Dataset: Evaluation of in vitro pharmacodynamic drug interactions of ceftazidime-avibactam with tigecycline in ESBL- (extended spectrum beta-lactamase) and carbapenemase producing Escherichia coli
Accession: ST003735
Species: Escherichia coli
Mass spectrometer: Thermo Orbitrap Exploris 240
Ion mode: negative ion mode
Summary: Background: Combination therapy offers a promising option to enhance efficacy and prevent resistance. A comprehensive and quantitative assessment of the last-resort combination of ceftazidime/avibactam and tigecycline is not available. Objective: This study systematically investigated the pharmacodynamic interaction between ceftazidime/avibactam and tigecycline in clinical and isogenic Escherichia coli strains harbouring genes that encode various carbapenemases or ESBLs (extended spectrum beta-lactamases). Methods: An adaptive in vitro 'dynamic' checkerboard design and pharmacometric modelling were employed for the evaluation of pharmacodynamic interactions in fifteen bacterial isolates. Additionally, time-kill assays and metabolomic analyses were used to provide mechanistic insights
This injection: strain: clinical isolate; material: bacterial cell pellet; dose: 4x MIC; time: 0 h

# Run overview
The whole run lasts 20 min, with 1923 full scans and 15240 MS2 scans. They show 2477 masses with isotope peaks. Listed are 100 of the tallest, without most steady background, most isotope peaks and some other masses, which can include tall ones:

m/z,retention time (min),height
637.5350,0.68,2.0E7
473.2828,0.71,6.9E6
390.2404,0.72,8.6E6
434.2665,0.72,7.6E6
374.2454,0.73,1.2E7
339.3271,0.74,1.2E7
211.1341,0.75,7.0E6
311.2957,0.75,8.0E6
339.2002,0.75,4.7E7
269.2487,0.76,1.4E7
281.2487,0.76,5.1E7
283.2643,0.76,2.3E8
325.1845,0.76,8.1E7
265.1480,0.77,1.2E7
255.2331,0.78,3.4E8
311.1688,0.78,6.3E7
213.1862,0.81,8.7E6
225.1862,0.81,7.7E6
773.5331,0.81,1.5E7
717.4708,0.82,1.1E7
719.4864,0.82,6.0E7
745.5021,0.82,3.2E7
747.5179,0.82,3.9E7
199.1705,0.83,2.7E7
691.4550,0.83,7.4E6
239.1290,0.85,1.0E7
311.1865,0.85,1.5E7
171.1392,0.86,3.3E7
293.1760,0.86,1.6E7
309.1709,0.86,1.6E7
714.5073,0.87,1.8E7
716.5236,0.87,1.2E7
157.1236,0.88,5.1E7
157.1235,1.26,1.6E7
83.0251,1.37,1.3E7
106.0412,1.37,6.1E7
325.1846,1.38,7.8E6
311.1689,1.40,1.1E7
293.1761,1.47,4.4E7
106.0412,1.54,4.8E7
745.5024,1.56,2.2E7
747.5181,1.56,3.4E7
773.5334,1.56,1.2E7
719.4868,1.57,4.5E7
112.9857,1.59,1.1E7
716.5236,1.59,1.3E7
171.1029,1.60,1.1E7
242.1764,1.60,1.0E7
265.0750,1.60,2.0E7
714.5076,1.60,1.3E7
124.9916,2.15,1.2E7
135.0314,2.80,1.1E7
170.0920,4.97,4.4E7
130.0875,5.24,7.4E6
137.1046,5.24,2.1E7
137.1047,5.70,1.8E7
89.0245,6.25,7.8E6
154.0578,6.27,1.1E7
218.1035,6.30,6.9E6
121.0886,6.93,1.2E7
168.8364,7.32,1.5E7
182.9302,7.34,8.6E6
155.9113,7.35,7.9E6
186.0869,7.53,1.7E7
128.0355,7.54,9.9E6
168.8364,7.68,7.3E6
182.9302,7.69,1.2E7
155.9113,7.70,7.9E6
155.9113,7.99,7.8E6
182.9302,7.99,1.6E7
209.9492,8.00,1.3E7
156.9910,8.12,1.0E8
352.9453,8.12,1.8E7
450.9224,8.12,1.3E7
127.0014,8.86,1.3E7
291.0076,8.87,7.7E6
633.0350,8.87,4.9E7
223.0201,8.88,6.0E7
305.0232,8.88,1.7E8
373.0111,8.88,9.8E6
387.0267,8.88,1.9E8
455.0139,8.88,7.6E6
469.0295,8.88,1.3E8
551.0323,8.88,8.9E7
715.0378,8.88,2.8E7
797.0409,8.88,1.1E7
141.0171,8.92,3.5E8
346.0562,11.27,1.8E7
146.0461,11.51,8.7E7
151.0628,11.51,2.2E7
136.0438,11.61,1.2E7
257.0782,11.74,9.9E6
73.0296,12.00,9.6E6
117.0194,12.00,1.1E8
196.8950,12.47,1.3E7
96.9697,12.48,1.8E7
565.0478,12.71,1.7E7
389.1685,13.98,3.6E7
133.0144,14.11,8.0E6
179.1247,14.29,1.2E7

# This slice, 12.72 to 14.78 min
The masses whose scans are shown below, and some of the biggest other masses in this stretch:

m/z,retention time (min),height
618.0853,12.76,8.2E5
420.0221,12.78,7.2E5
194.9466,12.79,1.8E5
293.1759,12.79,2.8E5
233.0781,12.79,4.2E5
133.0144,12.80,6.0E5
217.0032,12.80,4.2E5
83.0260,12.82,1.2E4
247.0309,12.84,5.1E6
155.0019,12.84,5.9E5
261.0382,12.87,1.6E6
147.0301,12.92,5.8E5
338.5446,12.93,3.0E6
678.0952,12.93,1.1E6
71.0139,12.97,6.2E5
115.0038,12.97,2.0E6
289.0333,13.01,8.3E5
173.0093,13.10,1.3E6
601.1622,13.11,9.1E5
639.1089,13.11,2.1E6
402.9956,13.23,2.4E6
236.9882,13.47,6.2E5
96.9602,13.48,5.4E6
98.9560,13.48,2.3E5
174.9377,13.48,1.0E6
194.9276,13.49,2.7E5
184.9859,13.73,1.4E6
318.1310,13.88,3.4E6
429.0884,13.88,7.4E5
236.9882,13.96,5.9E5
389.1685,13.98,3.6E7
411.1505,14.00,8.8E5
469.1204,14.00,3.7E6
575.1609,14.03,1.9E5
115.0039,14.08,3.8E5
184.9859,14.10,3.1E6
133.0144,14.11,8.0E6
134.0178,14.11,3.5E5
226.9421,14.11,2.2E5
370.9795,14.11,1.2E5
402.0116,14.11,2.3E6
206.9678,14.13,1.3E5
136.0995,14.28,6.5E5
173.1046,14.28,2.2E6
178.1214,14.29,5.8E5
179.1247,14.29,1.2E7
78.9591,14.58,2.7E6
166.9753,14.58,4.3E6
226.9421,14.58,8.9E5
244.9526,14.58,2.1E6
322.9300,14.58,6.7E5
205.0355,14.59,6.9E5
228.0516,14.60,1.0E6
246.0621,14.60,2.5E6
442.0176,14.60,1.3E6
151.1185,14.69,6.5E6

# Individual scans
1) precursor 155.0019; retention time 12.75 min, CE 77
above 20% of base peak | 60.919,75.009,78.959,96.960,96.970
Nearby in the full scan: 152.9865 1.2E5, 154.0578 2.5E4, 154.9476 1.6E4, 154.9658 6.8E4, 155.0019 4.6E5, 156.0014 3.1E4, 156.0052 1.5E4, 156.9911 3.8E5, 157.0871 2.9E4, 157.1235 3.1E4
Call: Ion formula probably C3H7O5S-.
Peaks: m/z 96.960 HO4S-; m/z 75.009 C2H3O3-

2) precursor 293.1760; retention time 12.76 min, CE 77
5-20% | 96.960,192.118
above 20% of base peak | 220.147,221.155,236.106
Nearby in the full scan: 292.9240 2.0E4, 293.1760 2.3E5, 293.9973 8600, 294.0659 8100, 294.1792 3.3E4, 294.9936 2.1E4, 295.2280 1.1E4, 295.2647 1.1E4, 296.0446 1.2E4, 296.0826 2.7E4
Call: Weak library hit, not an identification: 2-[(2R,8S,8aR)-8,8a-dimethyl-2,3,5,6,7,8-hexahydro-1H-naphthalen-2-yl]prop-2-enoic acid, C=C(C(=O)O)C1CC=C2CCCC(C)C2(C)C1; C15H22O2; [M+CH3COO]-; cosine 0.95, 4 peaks. Formula candidates: C17H25O4-, score 0.90.

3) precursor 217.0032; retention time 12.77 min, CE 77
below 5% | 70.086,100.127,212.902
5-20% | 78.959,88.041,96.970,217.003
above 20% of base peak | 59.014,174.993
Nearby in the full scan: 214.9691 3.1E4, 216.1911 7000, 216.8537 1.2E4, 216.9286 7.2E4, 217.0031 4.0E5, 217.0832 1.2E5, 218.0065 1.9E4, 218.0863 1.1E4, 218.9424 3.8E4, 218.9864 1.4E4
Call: Likely inorganic or metal-containing ion. A better scan would help confirm this.

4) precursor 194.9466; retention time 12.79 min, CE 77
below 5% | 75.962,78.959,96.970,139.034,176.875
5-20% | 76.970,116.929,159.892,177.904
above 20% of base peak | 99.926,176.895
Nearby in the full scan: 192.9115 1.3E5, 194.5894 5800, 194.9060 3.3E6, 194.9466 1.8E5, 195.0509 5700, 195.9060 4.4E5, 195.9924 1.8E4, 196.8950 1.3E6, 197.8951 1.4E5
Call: Likely inorganic or metal-containing ion. The spectrum may be mixed.

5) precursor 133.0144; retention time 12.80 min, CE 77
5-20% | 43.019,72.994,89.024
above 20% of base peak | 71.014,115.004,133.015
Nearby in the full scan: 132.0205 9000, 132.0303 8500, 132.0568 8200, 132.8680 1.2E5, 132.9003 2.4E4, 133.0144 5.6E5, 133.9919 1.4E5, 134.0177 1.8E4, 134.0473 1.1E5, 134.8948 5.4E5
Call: [M-H]- of Malic acid (C4H6O5); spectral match. C(C(=O)O)C(O)C(=O)O Stereochemistry is not determined. Belongs to Hydroxy acids and derivatives.
Peaks: m/z 133.015 C4H5O5- (precursor); m/z 115.004 C4H3O4-; m/z 89.024 C3H5O3-; m/z 72.994 C2HO3-; m/z 71.014 C3H3O2-; m/z 43.019 C2H3O-

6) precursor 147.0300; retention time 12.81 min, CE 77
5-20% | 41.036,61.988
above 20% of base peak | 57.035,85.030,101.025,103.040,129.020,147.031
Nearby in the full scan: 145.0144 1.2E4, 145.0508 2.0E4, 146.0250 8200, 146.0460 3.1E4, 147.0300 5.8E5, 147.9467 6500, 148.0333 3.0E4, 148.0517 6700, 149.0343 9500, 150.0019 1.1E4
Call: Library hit: 2-Hydroxyglutaric acid; C5H8O5; [M-H]-; C(=O)(O)C(O)CCC(=O)O. The spectrum does not separate it from 3-Hydroxyglutaric acid (O=C(O)CC(O)CC(=O)O).
Peaks: m/z 147.031 C5H7O5- (precursor); m/z 129.020 C5H5O4-; m/z 103.040 C4H7O3-; m/z 101.025 C4H5O3-; m/z 85.030 C4H5O2-; m/z 57.035 C3H5O-

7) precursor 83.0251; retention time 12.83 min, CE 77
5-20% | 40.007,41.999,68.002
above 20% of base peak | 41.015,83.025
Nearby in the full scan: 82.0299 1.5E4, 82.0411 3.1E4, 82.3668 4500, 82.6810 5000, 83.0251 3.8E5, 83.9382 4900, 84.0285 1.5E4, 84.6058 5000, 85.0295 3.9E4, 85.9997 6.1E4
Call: C3H3N2O-; most likely C3H4N2O as [M-H]-. No structure assigned.
Structure candidates for C3H4N2O [M-H]-, most likely first: N-cyanoacetamide, CC(=O)NC#N 0.43; none of these 0.57
Peaks: m/z 83.025 C3H3N2O- (precursor); m/z 68.002 C2N2O-•; m/z 41.999 CNO-

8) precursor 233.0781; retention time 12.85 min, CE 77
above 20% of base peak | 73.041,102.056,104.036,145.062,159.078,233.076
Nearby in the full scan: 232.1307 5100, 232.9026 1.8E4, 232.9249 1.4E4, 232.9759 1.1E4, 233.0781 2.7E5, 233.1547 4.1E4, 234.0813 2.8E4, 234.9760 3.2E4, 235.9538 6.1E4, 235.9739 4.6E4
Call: C8H13N2O6-; most likely C8H14N2O6 as [M-H]-. No structure assigned. Likely class: Carboxylic acids and derivatives.
Structure candidates for C8H14N2O6 [M-H]-, most likely first: Thr-Asp, CC(O)C(N)C(=O)NC(CC(=O)O)C(=O)O 0.07; NC(=O)CCC(NC(=O)C(O)CO)C(=O)O (in silico) 0.03; none of these 0.90
Peaks: m/z 233.076 C8H13N2O6- (precursor); m/z 159.078 C6H11N2O3-; m/z 145.062 C5H9N2O3-; m/z 104.036 C3H6NO3-; m/z 102.056 C4H8NO2-; m/z 73.041 C2H5N2O-

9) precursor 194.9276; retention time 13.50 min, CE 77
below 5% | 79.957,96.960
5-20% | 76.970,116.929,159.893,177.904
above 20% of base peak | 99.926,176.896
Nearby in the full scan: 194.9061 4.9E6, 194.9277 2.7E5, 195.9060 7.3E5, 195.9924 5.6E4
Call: Likely inorganic or metal-containing ion. The spectrum may be mixed.

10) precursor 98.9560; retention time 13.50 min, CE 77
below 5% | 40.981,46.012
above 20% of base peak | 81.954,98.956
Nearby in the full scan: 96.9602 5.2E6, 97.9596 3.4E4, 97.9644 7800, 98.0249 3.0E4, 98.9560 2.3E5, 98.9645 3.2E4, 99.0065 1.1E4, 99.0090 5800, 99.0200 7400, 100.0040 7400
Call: Likely inorganic or metal-containing ion.

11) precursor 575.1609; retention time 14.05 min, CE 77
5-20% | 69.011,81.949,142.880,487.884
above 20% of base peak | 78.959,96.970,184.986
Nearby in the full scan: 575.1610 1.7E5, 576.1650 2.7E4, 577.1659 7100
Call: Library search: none. Formula candidates: C17H36O19P-, score 0.64; C28H33O9P2-, score 0.35. Under C17H36O19P-: fragment formulas: 184.986 C3H6O7P-, 96.970 H2O4P-, 78.959 O3P-.

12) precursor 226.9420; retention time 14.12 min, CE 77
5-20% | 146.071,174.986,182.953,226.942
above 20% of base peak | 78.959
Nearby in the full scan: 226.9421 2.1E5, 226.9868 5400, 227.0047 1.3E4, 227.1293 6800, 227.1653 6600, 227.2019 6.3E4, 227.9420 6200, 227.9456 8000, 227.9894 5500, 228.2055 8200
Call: Likely inorganic or metal-containing ion.

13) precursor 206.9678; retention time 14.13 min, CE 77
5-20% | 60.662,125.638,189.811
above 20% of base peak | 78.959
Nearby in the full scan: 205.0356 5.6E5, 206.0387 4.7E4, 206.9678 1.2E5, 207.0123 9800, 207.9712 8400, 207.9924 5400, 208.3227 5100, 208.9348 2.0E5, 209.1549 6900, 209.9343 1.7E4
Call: Tentatively 3-phosphoglyceric acid, O=C(O)C(O)COP(=O)(O)O (C3H7O7P, [M+Na-2H]-). Another ion of the same compound would help confirm this.
Peaks: m/z 78.959 O3P-

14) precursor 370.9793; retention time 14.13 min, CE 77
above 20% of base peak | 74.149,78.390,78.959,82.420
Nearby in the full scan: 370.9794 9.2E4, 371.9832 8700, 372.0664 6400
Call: Elutes with scan 13, and together they fit one molecule, C3H7O7P, as [M+Na-2H]- there and [2M-H]- here. The ion is then C6H13O14P2-.

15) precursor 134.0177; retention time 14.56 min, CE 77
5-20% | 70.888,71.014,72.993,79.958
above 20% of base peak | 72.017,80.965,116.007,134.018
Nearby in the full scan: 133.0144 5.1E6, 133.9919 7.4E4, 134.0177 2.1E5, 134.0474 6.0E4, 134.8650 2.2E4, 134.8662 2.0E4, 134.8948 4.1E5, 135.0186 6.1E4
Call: The ion is C4H5O5-. The selected precursor is its M+1 isotope peak.

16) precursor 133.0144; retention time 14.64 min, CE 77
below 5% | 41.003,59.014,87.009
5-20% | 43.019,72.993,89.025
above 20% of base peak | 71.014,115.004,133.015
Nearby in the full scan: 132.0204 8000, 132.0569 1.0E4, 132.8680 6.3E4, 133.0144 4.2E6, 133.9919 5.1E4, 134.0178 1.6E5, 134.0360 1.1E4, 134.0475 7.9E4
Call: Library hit: Malic acid; C4H6O5; [M-H]-; O=C(O)CC(O)C(=O)O. A positional isomer or stereoisomer could give the same spectrum.
Peaks: m/z 133.015 C4H5O5- (precursor); m/z 115.004 C4H3O4-; m/z 89.025 C3H5O3-; m/z 87.009 C3H3O3-; m/z 72.993 C2HO3-; m/z 71.014 C3H3O2-; m/z 59.014 C2H3O2- acetate or sugar cross-ring ion; m/z 43.019 C2H3O-; m/z 41.003 C2HO-

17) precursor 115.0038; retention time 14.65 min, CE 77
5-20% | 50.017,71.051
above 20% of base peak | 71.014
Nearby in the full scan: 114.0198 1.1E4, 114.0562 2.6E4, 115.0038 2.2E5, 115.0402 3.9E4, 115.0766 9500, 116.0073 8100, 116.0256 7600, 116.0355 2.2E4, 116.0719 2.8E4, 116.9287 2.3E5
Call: Elutes with scan 16, and the two masses fit one molecule, C4H6O5, as [M-H]- there and [M-H-H2O]- here. That would make the ion C4H3O4-.
Structure candidates for C4H4O4 [M-H]-, most likely first: Fumaric acid, O=C(O)C=CC(=O)O 0.41; 2-oxooxetane-3-carboxylic acid, O=C(O)C1COC1=O 0.12; 3-hydroxy-4-oxobut-2-enoic acid, O=CC(O)=CC(=O)O 0.07; none of these 0.40
Peaks: m/z 71.014 C3H3O2-

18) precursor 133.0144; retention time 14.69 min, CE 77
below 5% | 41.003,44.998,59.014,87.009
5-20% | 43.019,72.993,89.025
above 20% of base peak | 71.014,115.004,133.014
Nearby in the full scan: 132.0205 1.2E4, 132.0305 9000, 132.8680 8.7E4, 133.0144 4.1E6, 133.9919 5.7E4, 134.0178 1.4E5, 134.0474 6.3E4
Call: Neutral formula C4H6O5 ([M-H]-); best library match Malic acid, SMILES O=C(O)CC(O)C(=O)O.
Peaks: m/z 133.014 C4H5O5- (precursor); m/z 115.004 C4H3O4-; m/z 89.025 C3H5O3-; m/z 87.009 C3H3O3-; m/z 72.993 C2HO3-; m/z 71.014 C3H3O2-; m/z 59.014 C2H3O2- acetate or sugar cross-ring ion; m/z 44.998 CHO2-; m/z 43.019 C2H3O-; m/z 41.003 C2HO-

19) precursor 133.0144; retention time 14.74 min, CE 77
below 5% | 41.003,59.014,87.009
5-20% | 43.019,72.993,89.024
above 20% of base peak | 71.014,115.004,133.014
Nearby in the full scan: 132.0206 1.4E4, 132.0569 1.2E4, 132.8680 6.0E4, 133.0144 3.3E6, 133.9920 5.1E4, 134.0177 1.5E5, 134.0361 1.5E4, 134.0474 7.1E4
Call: [M-H]- of Malic acid (C4H6O5); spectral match. O=C(O)CC(O)C(=O)O.
Peaks: m/z 133.014 C4H5O5- (precursor); m/z 115.004 C4H3O4-; m/z 89.024 C3H5O3-; m/z 87.009 C3H3O3-; m/z 72.993 C2HO3-; m/z 71.014 C3H3O2-; m/z 59.014 C2H3O2- acetate or sugar cross-ring ion; m/z 43.019 C2H3O-; m/z 41.003 C2HO-

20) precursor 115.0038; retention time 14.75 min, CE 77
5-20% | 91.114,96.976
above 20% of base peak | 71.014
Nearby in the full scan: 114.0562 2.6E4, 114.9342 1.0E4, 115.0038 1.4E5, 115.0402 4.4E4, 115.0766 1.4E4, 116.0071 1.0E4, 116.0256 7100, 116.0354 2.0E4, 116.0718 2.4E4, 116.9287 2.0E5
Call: Elutes with scan 16, and the two masses fit one molecule, C4H6O5, as [M-H]- there and [M-H-H2O]- here. So this ion is probably C4H3O4-.
Structure candidates for C4H4O4 [M-H]-, most likely first: Fumaric acid, O=C(O)C=CC(=O)O 0.41; 2-methyl-3-oxooxirane-2-carboxylic acid, CC1(C(=O)O)OC1=O 0.06; 3-hydroxy-4-oxobut-2-enoic acid, O=CC(O)=CC(=O)O 0.06; none of these 0.47
Peaks: m/z 71.014 C3H3O2-

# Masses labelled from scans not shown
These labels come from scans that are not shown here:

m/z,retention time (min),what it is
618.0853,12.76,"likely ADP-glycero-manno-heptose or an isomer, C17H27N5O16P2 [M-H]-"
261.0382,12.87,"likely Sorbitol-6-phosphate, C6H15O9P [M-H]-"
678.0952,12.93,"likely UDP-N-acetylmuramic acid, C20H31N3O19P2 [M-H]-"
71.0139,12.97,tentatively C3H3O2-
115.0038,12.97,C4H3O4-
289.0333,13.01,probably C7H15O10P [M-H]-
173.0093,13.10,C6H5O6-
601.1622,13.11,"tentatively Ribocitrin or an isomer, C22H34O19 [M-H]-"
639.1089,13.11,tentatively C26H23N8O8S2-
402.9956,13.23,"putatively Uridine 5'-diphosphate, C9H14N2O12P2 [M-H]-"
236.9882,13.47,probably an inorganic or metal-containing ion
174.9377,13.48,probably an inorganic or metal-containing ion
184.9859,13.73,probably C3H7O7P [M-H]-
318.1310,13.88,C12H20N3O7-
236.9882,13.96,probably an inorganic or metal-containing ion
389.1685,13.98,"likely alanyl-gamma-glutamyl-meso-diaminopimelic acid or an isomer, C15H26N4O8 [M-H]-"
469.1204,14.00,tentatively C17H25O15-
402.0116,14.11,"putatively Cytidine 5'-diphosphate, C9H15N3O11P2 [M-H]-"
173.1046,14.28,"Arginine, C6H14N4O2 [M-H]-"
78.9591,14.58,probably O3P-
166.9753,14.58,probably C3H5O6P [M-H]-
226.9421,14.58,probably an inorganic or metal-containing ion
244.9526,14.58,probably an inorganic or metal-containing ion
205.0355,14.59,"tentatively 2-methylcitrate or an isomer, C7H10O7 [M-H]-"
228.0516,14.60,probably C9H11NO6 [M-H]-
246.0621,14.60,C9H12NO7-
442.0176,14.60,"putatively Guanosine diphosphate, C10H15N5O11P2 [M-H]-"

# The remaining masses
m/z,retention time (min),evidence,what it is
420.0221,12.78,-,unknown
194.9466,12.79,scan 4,probably an inorganic or metal-containing ion
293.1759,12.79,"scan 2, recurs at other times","unknown (perhaps background, or a peak's tail)"
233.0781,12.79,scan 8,probably C8H14N2O6 [M-H]-
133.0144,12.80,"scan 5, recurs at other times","putatively Malic acid, C4H6O5 [M-H]- (perhaps background, or a peak's tail)"
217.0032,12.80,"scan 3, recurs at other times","probably an inorganic or metal-containing ion (perhaps background, or a peak's tail)"
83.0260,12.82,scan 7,probably C3H4N2O [M-H]-
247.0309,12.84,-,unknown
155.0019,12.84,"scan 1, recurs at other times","tentatively C3H7O5S- (perhaps background, or a peak's tail)"
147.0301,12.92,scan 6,"putatively 2-Hydroxyglutaric acid or an isomer, C5H8O5 [M-H]-"
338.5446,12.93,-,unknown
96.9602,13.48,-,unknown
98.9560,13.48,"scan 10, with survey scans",probably an isotope peak of 96.9602
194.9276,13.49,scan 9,probably an inorganic or metal-containing ion
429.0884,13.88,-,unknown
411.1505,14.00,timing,probably [M+Na-2H]- of the molecule that gives 389.1685 (C15H26N4O8)
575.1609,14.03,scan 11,unknown
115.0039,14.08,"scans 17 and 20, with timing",probably [M-H-H2O]- of the molecule that gives 133.0144 (putatively Malic acid)
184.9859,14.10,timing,probably [M-H]- of the molecule that gives 206.9678 (tentatively 3-phosphoglyceric acid)
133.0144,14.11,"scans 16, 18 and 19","putatively Malic acid, C4H6O5 [M-H]-"
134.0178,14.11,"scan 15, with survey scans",probably an isotope peak of 133.0144
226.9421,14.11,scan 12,probably an inorganic or metal-containing ion
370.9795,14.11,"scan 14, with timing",probably [2M-H]- of the molecule that gives 206.9678 (tentatively 3-phosphoglyceric acid)
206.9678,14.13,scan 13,"tentatively 3-phosphoglyceric acid, C3H7O7P [M+Na-2H]-"
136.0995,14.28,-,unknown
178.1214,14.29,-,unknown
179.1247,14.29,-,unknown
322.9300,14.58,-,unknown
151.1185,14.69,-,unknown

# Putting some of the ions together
- At 13.98 min, 2 masses probably come from one molecule, likely alanyl-gamma-glutamyl-meso-diaminopimelic acid or an isomer (C15H26N4O8): 389.1685 [M-H]- and 411.1505 [M+Na-2H]-.
- At 14.11 min, 2 masses probably come from one molecule, putatively Malic acid (C4H6O5): 133.0144 [M-H]- and 115.0039 [M-H-H2O]-.
- At 14.13 min, 3 masses probably come from one molecule, tentatively 3-phosphoglyceric acid (C3H7O7P): 206.9678 [M+Na-2H]-, 184.9859 [M-H]- and 370.9795 [2M-H]-.